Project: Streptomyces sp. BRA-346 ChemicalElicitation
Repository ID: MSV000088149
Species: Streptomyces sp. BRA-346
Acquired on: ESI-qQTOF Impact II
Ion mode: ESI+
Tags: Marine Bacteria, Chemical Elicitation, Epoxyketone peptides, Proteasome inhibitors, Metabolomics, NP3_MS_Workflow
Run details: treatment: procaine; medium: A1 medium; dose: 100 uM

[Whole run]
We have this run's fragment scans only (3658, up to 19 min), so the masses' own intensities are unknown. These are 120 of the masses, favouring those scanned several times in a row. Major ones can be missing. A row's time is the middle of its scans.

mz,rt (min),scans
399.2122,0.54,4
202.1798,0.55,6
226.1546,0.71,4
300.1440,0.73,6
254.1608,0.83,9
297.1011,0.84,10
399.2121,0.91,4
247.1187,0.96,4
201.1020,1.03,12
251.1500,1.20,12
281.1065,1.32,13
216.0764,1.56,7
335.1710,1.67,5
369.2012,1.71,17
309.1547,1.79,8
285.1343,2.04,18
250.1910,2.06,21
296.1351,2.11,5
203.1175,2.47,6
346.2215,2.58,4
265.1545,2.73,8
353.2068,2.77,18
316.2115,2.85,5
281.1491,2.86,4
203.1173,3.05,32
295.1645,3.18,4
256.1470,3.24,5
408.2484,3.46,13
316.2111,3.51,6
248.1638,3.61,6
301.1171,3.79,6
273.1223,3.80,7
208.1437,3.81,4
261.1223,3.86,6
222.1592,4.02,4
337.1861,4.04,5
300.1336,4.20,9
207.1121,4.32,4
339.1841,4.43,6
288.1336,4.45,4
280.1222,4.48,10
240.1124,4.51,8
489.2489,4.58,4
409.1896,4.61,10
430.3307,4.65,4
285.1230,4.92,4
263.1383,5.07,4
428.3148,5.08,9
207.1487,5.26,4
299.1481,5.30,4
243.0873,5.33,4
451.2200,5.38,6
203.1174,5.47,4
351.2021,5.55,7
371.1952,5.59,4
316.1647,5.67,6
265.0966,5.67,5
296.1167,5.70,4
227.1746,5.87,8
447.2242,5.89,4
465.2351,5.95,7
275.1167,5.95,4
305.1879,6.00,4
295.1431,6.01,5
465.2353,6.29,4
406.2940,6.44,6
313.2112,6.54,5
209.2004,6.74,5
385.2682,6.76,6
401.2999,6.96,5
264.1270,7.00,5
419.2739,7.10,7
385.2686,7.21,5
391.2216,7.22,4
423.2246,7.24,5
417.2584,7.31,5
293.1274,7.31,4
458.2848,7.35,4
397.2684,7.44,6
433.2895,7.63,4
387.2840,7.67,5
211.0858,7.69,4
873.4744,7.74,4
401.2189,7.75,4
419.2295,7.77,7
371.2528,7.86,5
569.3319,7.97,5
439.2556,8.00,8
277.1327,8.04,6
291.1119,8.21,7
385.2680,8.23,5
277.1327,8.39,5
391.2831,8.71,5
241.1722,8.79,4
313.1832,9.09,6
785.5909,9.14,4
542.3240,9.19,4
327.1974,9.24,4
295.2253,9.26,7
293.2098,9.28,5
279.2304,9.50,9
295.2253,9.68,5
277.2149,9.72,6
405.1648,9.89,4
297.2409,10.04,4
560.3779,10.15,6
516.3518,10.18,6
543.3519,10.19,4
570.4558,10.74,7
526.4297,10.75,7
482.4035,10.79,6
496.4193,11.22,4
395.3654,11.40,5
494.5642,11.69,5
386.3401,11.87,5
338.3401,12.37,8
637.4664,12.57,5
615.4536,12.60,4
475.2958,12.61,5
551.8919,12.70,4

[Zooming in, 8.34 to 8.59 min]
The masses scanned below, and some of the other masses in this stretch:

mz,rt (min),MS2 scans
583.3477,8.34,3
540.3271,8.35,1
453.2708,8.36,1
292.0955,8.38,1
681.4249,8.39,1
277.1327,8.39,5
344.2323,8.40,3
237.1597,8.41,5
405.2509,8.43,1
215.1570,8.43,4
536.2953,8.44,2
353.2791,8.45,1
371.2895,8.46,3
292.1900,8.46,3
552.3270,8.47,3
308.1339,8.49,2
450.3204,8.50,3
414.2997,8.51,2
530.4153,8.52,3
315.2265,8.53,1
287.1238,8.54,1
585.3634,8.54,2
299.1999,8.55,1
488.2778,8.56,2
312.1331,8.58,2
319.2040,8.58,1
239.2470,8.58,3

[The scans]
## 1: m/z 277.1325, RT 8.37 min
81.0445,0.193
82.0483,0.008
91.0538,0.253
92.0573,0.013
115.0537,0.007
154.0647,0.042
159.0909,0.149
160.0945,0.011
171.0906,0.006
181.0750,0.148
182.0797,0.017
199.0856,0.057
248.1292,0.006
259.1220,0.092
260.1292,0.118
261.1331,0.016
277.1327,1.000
Composition C18H17N2O+; not identified further. Confidence 0.99.
Annotated peaks: m/z 277.1327 precursor; m/z 260.1292 C18H16N2+•; m/z 259.1220 C18H15N2+ (H2O lost); m/z 199.0856 C12H11N2O+ (C6H6 lost); m/z 181.0750 C12H9N2+ (C6H8O lost); m/z 159.0909 C10H11N2+ (C8H6O lost); m/z 154.0647 C11H8N+ (C7H9NO lost); m/z 91.0538 C7H7+ (C11H10N2O lost); m/z 81.0445 C4H5N2+ (C14H12O lost)

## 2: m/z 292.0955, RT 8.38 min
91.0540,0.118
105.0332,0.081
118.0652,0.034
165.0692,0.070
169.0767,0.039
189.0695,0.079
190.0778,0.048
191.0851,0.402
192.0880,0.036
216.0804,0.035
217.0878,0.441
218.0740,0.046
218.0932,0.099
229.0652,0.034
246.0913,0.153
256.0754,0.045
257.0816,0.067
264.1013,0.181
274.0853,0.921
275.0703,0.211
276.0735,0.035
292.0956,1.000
Likely formula C18H13NO3 ([M+H]+, ion C18H14NO3+). Confidence 0.97.
Annotated peaks: m/z 292.0956 precursor; m/z 275.0703 C18H11O3+ (NH3 lost); m/z 274.0853 C18H12NO2+ (H2O lost); m/z 264.1013 C17H14NO2+ (CO lost); m/z 256.0754 C18H10NO+ (2 H2O lost); m/z 246.0913 C17H12NO+ (CH2O2 lost); m/z 217.0878 C16H11N+•; m/z 191.0851 C15H11+ (C3H3NO3 lost); m/z 189.0695 C15H9+ (C3H5NO3 lost); m/z 165.0692 C13H9+ (C5H5NO3 lost); m/z 105.0332 C7H5O+ (C11H9NO2 lost); m/z 91.0540 C7H7+

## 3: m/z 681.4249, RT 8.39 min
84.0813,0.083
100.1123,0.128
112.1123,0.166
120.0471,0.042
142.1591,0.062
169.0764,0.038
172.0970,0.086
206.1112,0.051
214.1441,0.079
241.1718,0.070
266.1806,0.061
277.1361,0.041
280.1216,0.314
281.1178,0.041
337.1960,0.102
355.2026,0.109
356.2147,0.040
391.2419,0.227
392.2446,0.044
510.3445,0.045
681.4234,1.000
Low-mass fragments fit 142.1591 C9H20N+, 112.1123 C7H14N+, 100.1123 C6H14N+, 84.0813 C5H10N+. Possible markers: 84.0813 (lysine or pipecolate immonium). No formula scored well. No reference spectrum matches.

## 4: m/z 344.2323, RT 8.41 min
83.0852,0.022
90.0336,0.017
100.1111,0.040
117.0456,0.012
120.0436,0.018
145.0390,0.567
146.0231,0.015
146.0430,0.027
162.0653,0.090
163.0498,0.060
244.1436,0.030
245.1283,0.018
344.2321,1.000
Best ion formula, uncertain: C20H30N3O2+. Confidence 0.53.
Annotated peaks: m/z 344.2321 precursor; m/z 244.1436 C14H18N3O+ (C6H12O lost); m/z 163.0498 C8H7N2O2+ (C12H23N lost); m/z 162.0653 C8H8N3O+ (C12H22O lost); m/z 145.0390 C8H5N2O+ (C12H25NO lost); m/z 100.1111 C6H14N+

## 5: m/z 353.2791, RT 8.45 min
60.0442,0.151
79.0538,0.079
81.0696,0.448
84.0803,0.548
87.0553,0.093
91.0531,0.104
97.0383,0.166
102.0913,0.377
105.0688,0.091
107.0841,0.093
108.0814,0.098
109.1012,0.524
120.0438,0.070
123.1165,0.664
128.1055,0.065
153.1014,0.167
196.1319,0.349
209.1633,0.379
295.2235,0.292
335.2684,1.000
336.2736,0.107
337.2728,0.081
Composition C20H37N2O3+; not identified further. Confidence 0.99.
Annotated peaks: m/z 335.2684 C20H35N2O2+ (H2O lost); m/z 209.1633 C12H21N2O+ (C8H16O2 lost); m/z 196.1319 C11H18NO2+ (C9H19NO lost); m/z 153.1014 C8H13N2O+; m/z 128.1055 C7H14NO+; m/z 123.1165 C9H15+; m/z 120.0438 C7H6NO+; m/z 109.1012 C8H13+; m/z 108.0814 C7H10N+; m/z 107.0841 C8H11+; m/z 105.0688 C8H9+; m/z 102.0913 C5H12NO+; m/z 97.0383 C4H5N2O+; m/z 91.0531 C7H7+; m/z 87.0553 C3H7N2O+; m/z 84.0803 C5H10N+; m/z 81.0696 C6H9+; m/z 79.0538 C6H7+; m/z 60.0442 C2H6NO+

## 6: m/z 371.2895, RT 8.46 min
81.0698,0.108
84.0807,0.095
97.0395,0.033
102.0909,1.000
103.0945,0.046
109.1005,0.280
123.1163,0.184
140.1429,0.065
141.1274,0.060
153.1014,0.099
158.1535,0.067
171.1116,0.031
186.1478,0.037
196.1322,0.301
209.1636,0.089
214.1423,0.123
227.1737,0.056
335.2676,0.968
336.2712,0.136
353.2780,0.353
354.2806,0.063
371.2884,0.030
Likely formula C20H38N2O4 ([M+H]+, ion C20H39N2O4+). Confidence 0.89.
Annotated peaks: m/z 371.2884 precursor; m/z 353.2780 C20H37N2O3+ (H2O lost); m/z 335.2676 C20H35N2O2+ (2 H2O lost); m/z 227.1737 C12H23N2O2+ (C8H16O2 lost); m/z 214.1423 C11H20NO3+ (C9H19NO lost); m/z 209.1636 C12H21N2O+ (C8H18O3 lost); m/z 196.1322 C11H18NO2+ (C9H21NO2 lost); m/z 158.1535 C9H20NO+; m/z 153.1014 C8H13N2O+; m/z 141.1274 C9H17O+; m/z 140.1429 C9H18N+; m/z 123.1163 C9H15+; m/z 109.1005 C8H13+; m/z 102.0909 C5H12NO+; m/z 84.0807 C5H10N+; m/z 81.0698 C6H9+

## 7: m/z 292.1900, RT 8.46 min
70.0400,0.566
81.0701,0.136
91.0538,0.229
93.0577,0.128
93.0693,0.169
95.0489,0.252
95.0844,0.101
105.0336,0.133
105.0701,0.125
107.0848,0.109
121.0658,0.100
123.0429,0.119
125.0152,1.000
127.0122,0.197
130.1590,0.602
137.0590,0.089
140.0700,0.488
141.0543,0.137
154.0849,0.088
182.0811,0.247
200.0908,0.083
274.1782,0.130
Composition C17H26NO3+; not identified further. Confidence 0.99.
Annotated peaks: m/z 274.1782 C17H24NO2+ (H2O lost); m/z 182.0811 C9H12NO3+ (C8H14 lost); m/z 154.0849 C8H12NO2+ (C9H14O lost); m/z 141.0543 C7H9O3+ (C10H17N lost); m/z 140.0700 C7H10NO2+ (C10H16O lost); m/z 137.0590 C8H9O2+ (C9H17NO lost); m/z 130.1590 C8H20N+ (C9H6O3 lost); m/z 123.0429 C7H7O2+ (C10H19NO lost); m/z 107.0848 C8H11+ (C9H15NO3 lost); m/z 105.0701 C8H9+ (C9H17NO3 lost); m/z 105.0336 C7H5O+ (C10H21NO2 lost); m/z 95.0844 C7H11+ (C10H15NO3 lost); m/z 95.0489 C6H7O+ (C11H19NO2 lost); m/z 93.0693 C7H9+ (C10H17NO3 lost); m/z 93.0577 C6H7N+•; m/z 91.0538 C7H7+; m/z 81.0701 C6H9+

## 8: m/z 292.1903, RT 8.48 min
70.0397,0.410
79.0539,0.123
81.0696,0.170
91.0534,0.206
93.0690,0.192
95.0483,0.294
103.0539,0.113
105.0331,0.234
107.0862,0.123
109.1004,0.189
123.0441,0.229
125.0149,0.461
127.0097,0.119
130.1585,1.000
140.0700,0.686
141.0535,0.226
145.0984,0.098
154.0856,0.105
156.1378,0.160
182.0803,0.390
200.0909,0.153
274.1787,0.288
Likely formula C17H25NO3 ([M+H]+, ion C17H26NO3+). Confidence 0.70.
Annotated peaks: m/z 274.1787 C17H24NO2+ (H2O lost); m/z 182.0803 C9H12NO3+ (C8H14 lost); m/z 156.1378 C9H18NO+ (C8H8O2 lost); m/z 154.0856 C8H12NO2+ (C9H14O lost); m/z 141.0535 C7H9O3+ (C10H17N lost); m/z 140.0700 C7H10NO2+ (C10H16O lost); m/z 130.1585 C8H20N+ (C9H6O3 lost); m/z 123.0441 C7H7O2+ (C10H19NO lost); m/z 109.1004 C8H13+ (C9H13NO3 lost); m/z 107.0862 C8H11+ (C9H15NO3 lost); m/z 105.0331 C7H5O+ (C10H21NO2 lost); m/z 103.0539 C8H7+ (C9H19NO3 lost); m/z 95.0483 C6H7O+ (C11H19NO2 lost); m/z 93.0690 C7H9+ (C10H17NO3 lost); m/z 91.0534 C7H7+; m/z 81.0696 C6H9+; m/z 79.0539 C6H7+

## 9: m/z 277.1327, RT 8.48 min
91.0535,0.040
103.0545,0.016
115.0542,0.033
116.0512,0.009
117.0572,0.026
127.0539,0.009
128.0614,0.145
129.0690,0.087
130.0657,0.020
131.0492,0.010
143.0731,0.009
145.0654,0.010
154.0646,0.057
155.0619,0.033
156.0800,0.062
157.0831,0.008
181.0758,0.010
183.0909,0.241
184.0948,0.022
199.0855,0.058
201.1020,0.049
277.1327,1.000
Composition C18H17N2O+; not identified further. Confidence 0.99.
Annotated peaks: m/z 277.1327 precursor; m/z 201.1020 C12H13N2O+ (C6H4 lost); m/z 199.0855 C12H11N2O+ (C6H6 lost); m/z 183.0909 C12H11N2+ (C6H6O lost); m/z 156.0800 C11H10N+ (C7H7NO lost); m/z 154.0646 C11H8N+ (C7H9NO lost); m/z 145.0654 C10H9O+ (C8H8N2 lost); m/z 129.0690 C10H9+ (C8H8N2O lost); m/z 128.0614 C10H8+•; m/z 117.0572 C8H7N+•; m/z 115.0542 C9H7+ (C9H10N2O lost); m/z 103.0545 C8H7+ (C10H10N2O lost); m/z 91.0535 C7H7+ (C11H10N2O lost)

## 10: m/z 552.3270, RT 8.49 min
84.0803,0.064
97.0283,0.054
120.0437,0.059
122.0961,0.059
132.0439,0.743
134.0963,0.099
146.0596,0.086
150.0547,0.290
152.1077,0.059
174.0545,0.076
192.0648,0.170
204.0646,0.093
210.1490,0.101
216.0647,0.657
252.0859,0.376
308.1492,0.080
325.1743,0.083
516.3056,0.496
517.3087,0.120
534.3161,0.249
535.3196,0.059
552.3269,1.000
Neutral losses: H2O to 534.3161, 2 H2O to 516.3056. Low-mass fragments fit 152.1077 C9H14NO+, 134.0963 C9H12N+, 122.0961 C8H12N+, 84.0803 C5H10N+. Candidate ion formulas, none certain: C28H46N3O8+, score 0.37; C31H47NNaO6+, score 0.18. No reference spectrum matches.

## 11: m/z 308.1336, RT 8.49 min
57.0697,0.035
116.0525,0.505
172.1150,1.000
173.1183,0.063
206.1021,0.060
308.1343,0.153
Candidate ion formulas, none certain: C13H26NO3S2+, score 0.19. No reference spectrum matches.

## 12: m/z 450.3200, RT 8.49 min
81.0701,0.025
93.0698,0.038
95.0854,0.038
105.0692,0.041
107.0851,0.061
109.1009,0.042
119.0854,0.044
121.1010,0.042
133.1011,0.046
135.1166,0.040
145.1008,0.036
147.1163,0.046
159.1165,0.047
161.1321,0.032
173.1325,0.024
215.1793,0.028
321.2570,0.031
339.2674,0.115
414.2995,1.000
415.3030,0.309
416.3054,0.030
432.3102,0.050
Glycoursodeoxycholic acid, CC(CCC(=O)NCC(=O)O)C1CCC2C3C(O)CC4CC(O)CCC4(C)C3CCC12C or a close isomer (C26H43NO5, [M+H]+). Confidence 0.96. Class: Steroids and steroid derivatives.
Annotated peaks: m/z 432.3102 C26H42NO4+ (H2O lost); m/z 414.2995 C26H40NO3+ (2 H2O lost); m/z 339.2674 C24H35O+; m/z 159.1165 C12H15+; m/z 147.1163 C11H15+; m/z 135.1166 C10H15+; m/z 133.1011 C10H13+; m/z 121.1010 C9H13+; m/z 119.0854 C9H11+; m/z 109.1009 C8H13+; m/z 107.0851 C8H11+; m/z 105.0692 C8H9+

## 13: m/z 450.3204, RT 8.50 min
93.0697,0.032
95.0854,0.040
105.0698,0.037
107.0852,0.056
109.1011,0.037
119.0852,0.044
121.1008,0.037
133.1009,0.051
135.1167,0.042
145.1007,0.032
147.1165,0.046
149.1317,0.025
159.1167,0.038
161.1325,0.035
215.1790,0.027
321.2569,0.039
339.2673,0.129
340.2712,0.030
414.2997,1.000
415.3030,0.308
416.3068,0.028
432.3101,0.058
Glycoursodeoxycholic acid, CC(CCC(=O)NCC(=O)O)C1CCC2C3C(O)CC4CC(O)CCC4(C)C3CCC12C or a close isomer (C26H43NO5, [M+H]+). Confidence 0.96. Class: Steroids and steroid derivatives.
Annotated peaks: m/z 432.3101 C26H42NO4+ (H2O lost); m/z 414.2997 C26H40NO3+ (2 H2O lost); m/z 339.2673 C24H35O+; m/z 147.1165 C11H15+; m/z 135.1167 C10H15+; m/z 133.1009 C10H13+; m/z 119.0852 C9H11+; m/z 107.0852 C8H11+

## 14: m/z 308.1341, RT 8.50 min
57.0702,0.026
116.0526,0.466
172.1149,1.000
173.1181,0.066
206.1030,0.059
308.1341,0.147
Candidate ion formulas, none certain: C13H26NO3S2+, score 0.20. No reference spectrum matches.

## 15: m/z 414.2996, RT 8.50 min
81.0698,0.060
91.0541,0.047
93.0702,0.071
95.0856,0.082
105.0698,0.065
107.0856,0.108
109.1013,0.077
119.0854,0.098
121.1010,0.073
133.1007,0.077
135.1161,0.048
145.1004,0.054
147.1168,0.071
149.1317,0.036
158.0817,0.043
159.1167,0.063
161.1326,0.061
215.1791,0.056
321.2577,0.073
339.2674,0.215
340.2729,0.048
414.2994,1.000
Elutes with scan 12, and together they fit one molecule, C26H43NO5, as [M+H]+ there and [M+H-2H2O]+ here. The ion is then C26H40NO3+.
Annotated peaks: m/z 414.2994 precursor; m/z 339.2674 C24H35O+ (C2H5NO2 lost); m/z 321.2577 C24H33+ (C2H7NO3 lost); m/z 215.1791 C16H23+ (C10H17NO3 lost); m/z 161.1326 C12H17+; m/z 159.1167 C12H15+; m/z 158.0817 C7H12NO3+; m/z 149.1317 C11H17+; m/z 147.1168 C11H15+; m/z 145.1004 C11H13+; m/z 135.1161 C10H15+; m/z 133.1007 C10H13+; m/z 121.1010 C9H13+; m/z 119.0854 C9H11+; m/z 109.1013 C8H13+; m/z 107.0856 C8H11+; m/z 105.0698 C8H9+; m/z 95.0856 C7H11+; m/z 93.0702 C7H9+; m/z 91.0541 C7H7+; m/z 81.0698 C6H9+

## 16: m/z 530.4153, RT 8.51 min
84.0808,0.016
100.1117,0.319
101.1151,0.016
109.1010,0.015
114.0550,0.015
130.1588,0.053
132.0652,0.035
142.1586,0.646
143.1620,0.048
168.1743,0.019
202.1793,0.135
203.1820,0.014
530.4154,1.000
Candidate ion formulas, none certain: C33H56NO4+, score 0.75; C28H56N3O6+, score 0.17. Assuming C33H56NO4+: fragment formulas: 202.1793 C11H24NO2+, 142.1586 C9H20N+, 132.0652 C5H10NO3+, 130.1588 C8H20N+, 100.1117 C6H14N+. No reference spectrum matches.

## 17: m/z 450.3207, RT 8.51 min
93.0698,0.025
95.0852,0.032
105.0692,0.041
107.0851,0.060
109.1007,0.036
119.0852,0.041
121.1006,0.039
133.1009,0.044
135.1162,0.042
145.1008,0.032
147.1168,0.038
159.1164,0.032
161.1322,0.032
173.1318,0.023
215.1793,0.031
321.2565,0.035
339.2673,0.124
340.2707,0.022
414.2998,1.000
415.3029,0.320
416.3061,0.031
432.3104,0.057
Glycoursodeoxycholic acid, CC(CCC(=O)NCC(=O)O)C1CCC2C3C(O)CC4CC(O)CCC4(C)C3CCC12C or a close isomer (C26H43NO5, [M+H]+). Confidence 0.97.
Annotated peaks: m/z 432.3104 C26H42NO4+ (H2O lost); m/z 414.2998 C26H40NO3+ (2 H2O lost); m/z 339.2673 C24H35O+; m/z 135.1162 C10H15+; m/z 133.1009 C10H13+; m/z 119.0852 C9H11+; m/z 107.0851 C8H11+; m/z 105.0692 C8H9+

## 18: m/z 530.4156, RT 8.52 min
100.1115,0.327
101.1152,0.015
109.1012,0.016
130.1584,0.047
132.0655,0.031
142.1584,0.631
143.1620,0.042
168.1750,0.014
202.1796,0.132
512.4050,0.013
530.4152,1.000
Candidate ion formulas, none certain: C33H56NO4+, score 0.76; C28H56N3O6+, score 0.13. Assuming C33H56NO4+: assigned ions: 202.1796 C11H24NO2+, 142.1584 C9H20N+, 132.0655 C5H10NO3+, 130.1584 C8H20N+, 100.1115 C6H14N+. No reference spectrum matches.

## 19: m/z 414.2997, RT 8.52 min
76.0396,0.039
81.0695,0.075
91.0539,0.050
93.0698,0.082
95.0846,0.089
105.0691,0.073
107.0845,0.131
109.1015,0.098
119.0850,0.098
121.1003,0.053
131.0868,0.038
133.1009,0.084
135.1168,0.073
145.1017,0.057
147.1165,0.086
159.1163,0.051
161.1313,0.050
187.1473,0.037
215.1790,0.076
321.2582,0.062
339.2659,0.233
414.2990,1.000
Comes out with scan 12, and the two masses fit one molecule, C26H43NO5, as [M+H]+ there and [M+H-2H2O]+ here. So this ion is probably C26H40NO3+.
Annotated peaks: m/z 414.2990 precursor; m/z 339.2659 C24H35O+ (C2H5NO2 lost); m/z 321.2582 C24H33+ (C2H7NO3 lost); m/z 215.1790 C16H23+ (C10H17NO3 lost); m/z 187.1473 C14H19+; m/z 161.1313 C12H17+; m/z 159.1163 C12H15+; m/z 147.1165 C11H15+; m/z 145.1017 C11H13+; m/z 135.1168 C10H15+; m/z 133.1009 C10H13+; m/z 121.1003 C9H13+; m/z 119.0850 C9H11+; m/z 109.1015 C8H13+; m/z 107.0845 C8H11+; m/z 105.0691 C8H9+; m/z 95.0846 C7H11+; m/z 93.0698 C7H9+; m/z 91.0539 C7H7+; m/z 81.0695 C6H9+; m/z 76.0396 C2H6NO2+

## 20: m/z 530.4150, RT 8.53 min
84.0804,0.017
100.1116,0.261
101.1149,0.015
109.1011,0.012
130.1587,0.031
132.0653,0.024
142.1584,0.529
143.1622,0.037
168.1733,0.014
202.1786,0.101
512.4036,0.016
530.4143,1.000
Candidate ion formulas, none certain: C33H56NO4+, score 0.65; C28H56N3O6+, score 0.18. Assuming C33H56NO4+: assigned product ions: 202.1786 C11H24NO2+, 142.1584 C9H20N+, 132.0653 C5H10NO3+, 130.1587 C8H20N+, 100.1116 C6H14N+. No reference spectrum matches.

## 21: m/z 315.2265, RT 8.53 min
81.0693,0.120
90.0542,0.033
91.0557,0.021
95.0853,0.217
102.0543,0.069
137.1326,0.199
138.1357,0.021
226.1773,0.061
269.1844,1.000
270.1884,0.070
Likely formula C16H30N2O4 ([M+H]+, ion C16H31N2O4+). Confidence 0.74.
Possible structures for C16H30N2O4 [M+H]+ (probability): CCOC(=O)NCC1(C)CC(NC(=O)OCC)CC(C)(C)C1, p=47%; CC1(C)CC(NCCC(=O)O)CC(C)(CNCCC(=O)O)C1, p=6%; none of these, p=47%
Annotated peaks: m/z 269.1844 C14H25N2O3+ (C2H6O lost); m/z 137.1326 C10H17+ (C6H14N2O4 lost); m/z 102.0543 C4H8NO2+; m/z 95.0853 C7H11+; m/z 81.0693 C6H9+

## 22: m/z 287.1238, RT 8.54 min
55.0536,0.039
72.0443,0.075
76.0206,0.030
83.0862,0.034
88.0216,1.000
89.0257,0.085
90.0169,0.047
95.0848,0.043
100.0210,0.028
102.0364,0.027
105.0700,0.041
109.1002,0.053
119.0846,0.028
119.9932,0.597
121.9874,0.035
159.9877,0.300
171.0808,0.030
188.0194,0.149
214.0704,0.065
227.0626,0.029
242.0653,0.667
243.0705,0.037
Best ion formula, uncertain: C13H23N2OS2+. Confidence 0.82.
Possible structures for C13H22N2OS2 [M+H]+ (probability): CN(C)C(=S)SCC(=O)NCCC1=CCCCC1, p=29%; CC1CCCC(NC(=O)CSC2=NCCS2)C1C, p=21%; none of these, p=50%
Annotated peaks: m/z 242.0653 C11H16NOS2+ (C2H7N lost); m/z 214.0704 C10H16NS2+ (C3H7NO lost); m/z 188.0194 C7H10NOS2+ (C6H13N lost); m/z 159.9877 C5H6NOS2+ (C8H17N lost); m/z 119.9932 C3H6NS2+ (C10H17NO lost); m/z 109.1002 C8H13+ (C5H10N2OS2 lost); m/z 105.0700 C8H9+ (C5H14N2OS2 lost); m/z 95.0848 C7H11+ (C6H12N2OS2 lost); m/z 88.0216 C3H6NS+ (C10H17NOS lost); m/z 72.0443 C3H6NO+

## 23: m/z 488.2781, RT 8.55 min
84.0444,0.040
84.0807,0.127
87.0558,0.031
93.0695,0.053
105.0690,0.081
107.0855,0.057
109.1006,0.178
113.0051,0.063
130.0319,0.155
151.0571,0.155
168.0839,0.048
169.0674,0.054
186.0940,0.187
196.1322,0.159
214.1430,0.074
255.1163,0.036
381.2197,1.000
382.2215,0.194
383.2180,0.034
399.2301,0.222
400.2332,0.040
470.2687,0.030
Appears at about the same time as scan 12, and the two masses fit one molecule, C26H43NO5, as [M+H]+ there and [M+K]+ here. Going by this scan only: Low-mass fragments fit 109.1006 C8H13+, 107.0855 C8H11+, 105.0690 C8H9+, 93.0695 C7H9+, 84.0807 C5H10N+. Candidate ion formulas, none certain: C23H42N3O6S+, score 0.30. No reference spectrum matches.

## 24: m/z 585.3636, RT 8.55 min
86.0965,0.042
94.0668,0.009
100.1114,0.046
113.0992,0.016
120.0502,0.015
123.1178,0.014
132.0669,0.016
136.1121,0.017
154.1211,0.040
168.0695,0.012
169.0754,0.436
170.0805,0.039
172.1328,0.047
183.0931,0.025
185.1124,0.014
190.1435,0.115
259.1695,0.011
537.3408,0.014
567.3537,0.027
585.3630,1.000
Low-mass fragments fit 100.1114 C6H14N+, 86.0965 C5H12N+. No formula scored well. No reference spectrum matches.

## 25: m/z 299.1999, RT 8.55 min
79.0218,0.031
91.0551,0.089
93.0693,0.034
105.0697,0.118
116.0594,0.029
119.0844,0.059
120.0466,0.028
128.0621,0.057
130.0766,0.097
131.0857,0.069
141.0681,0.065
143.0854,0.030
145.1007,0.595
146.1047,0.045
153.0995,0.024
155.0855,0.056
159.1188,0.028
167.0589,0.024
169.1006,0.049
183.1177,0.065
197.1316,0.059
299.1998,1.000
Composition C20H27O2+; not identified further. Confidence 1.00.
Annotated peaks: m/z 299.1998 precursor; m/z 197.1316 C15H17+ (C5H10O2 lost); m/z 183.1177 C14H15+ (C6H12O2 lost); m/z 169.1006 C13H13+ (C7H14O2 lost); m/z 155.0855 C12H11+ (C8H16O2 lost); m/z 145.1007 C11H13+ (C9H14O2 lost); m/z 143.0854 C11H11+ (C9H16O2 lost); m/z 131.0857 C10H11+ (C10H16O2 lost); m/z 130.0766 C10H10+•; m/z 119.0844 C9H11+ (C11H16O2 lost); m/z 105.0697 C8H9+ (C12H18O2 lost); m/z 93.0693 C7H9+; m/z 91.0551 C7H7+

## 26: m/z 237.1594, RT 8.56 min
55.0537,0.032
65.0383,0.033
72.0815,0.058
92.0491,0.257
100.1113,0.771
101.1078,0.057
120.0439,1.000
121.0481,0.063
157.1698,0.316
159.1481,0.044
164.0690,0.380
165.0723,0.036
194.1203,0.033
Putatively Procaine (C13H20N2O2, [M+H]+): CCN(CC)CCOC(=O)c1ccc(N)cc1.
Annotated peaks: m/z 164.0690 C9H10NO2+ (C4H11N lost); m/z 120.0439 C7H6NO+ (C6H15NO lost); m/z 101.1078 C5H13N2+ (C8H8O2 lost); m/z 100.1113 C6H14N+ (C7H7NO2 lost); m/z 92.0491 C6H6N+ (C7H15NO2 lost); m/z 72.0815 C4H10N+ (C9H11NO2 lost)

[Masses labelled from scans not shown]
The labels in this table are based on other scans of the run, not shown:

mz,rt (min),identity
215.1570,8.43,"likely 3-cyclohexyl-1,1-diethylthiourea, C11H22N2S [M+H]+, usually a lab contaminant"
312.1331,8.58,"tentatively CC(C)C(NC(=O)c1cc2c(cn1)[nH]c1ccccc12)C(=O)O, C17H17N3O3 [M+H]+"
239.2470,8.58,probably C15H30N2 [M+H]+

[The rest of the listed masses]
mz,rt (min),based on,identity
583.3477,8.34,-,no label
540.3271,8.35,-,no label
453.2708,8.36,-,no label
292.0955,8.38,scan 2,probably C18H13NO3 [M+H]+
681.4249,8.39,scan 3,no label
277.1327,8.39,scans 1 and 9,C18H17N2O+
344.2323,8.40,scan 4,tentatively C20H30N3O2+
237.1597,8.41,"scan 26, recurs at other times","putatively Procaine, C13H20N2O2 [M+H]+ (perhaps background, or a peak's tail)"
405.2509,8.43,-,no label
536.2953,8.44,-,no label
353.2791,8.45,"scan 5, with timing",probably [M+H-H2O]+ of the molecule that gives 371.2895 (C20H38N2O4)
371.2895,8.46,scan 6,probably C20H38N2O4 [M+H]+
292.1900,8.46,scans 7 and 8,probably C17H25NO3 [M+H]+
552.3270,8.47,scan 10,no label
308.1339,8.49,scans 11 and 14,no label
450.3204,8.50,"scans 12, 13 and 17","Glycoursodeoxycholic acid or an isomer, C26H43NO5 [M+H]+"
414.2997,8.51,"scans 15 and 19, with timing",probably [M+H-2H2O]+ of the molecule that gives 450.3204 (Glycoursodeoxycholic acid or an isomer)
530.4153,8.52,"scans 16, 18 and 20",no label
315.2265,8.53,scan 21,probably C16H30N2O4 [M+H]+
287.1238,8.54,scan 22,tentatively C13H23N2OS2+
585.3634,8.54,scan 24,no label
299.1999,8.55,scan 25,C20H27O2+
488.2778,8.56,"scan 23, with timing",probably [M+K]+ of the molecule that gives 450.3204 (Glycoursodeoxycholic acid or an isomer)
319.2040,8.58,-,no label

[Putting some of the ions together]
- At 8.46 min, 2 masses probably come from one molecule, C20H38N2O4: 371.2895 [M+H]+ and 353.2791 [M+H-H2O]+.
- At 8.50 min, 3 masses probably come from one molecule, Glycoursodeoxycholic acid or an isomer (C26H43NO5): 450.3204 [M+H]+, 488.2778 [M+K]+ and 414.2997 [M+H-2H2O]+.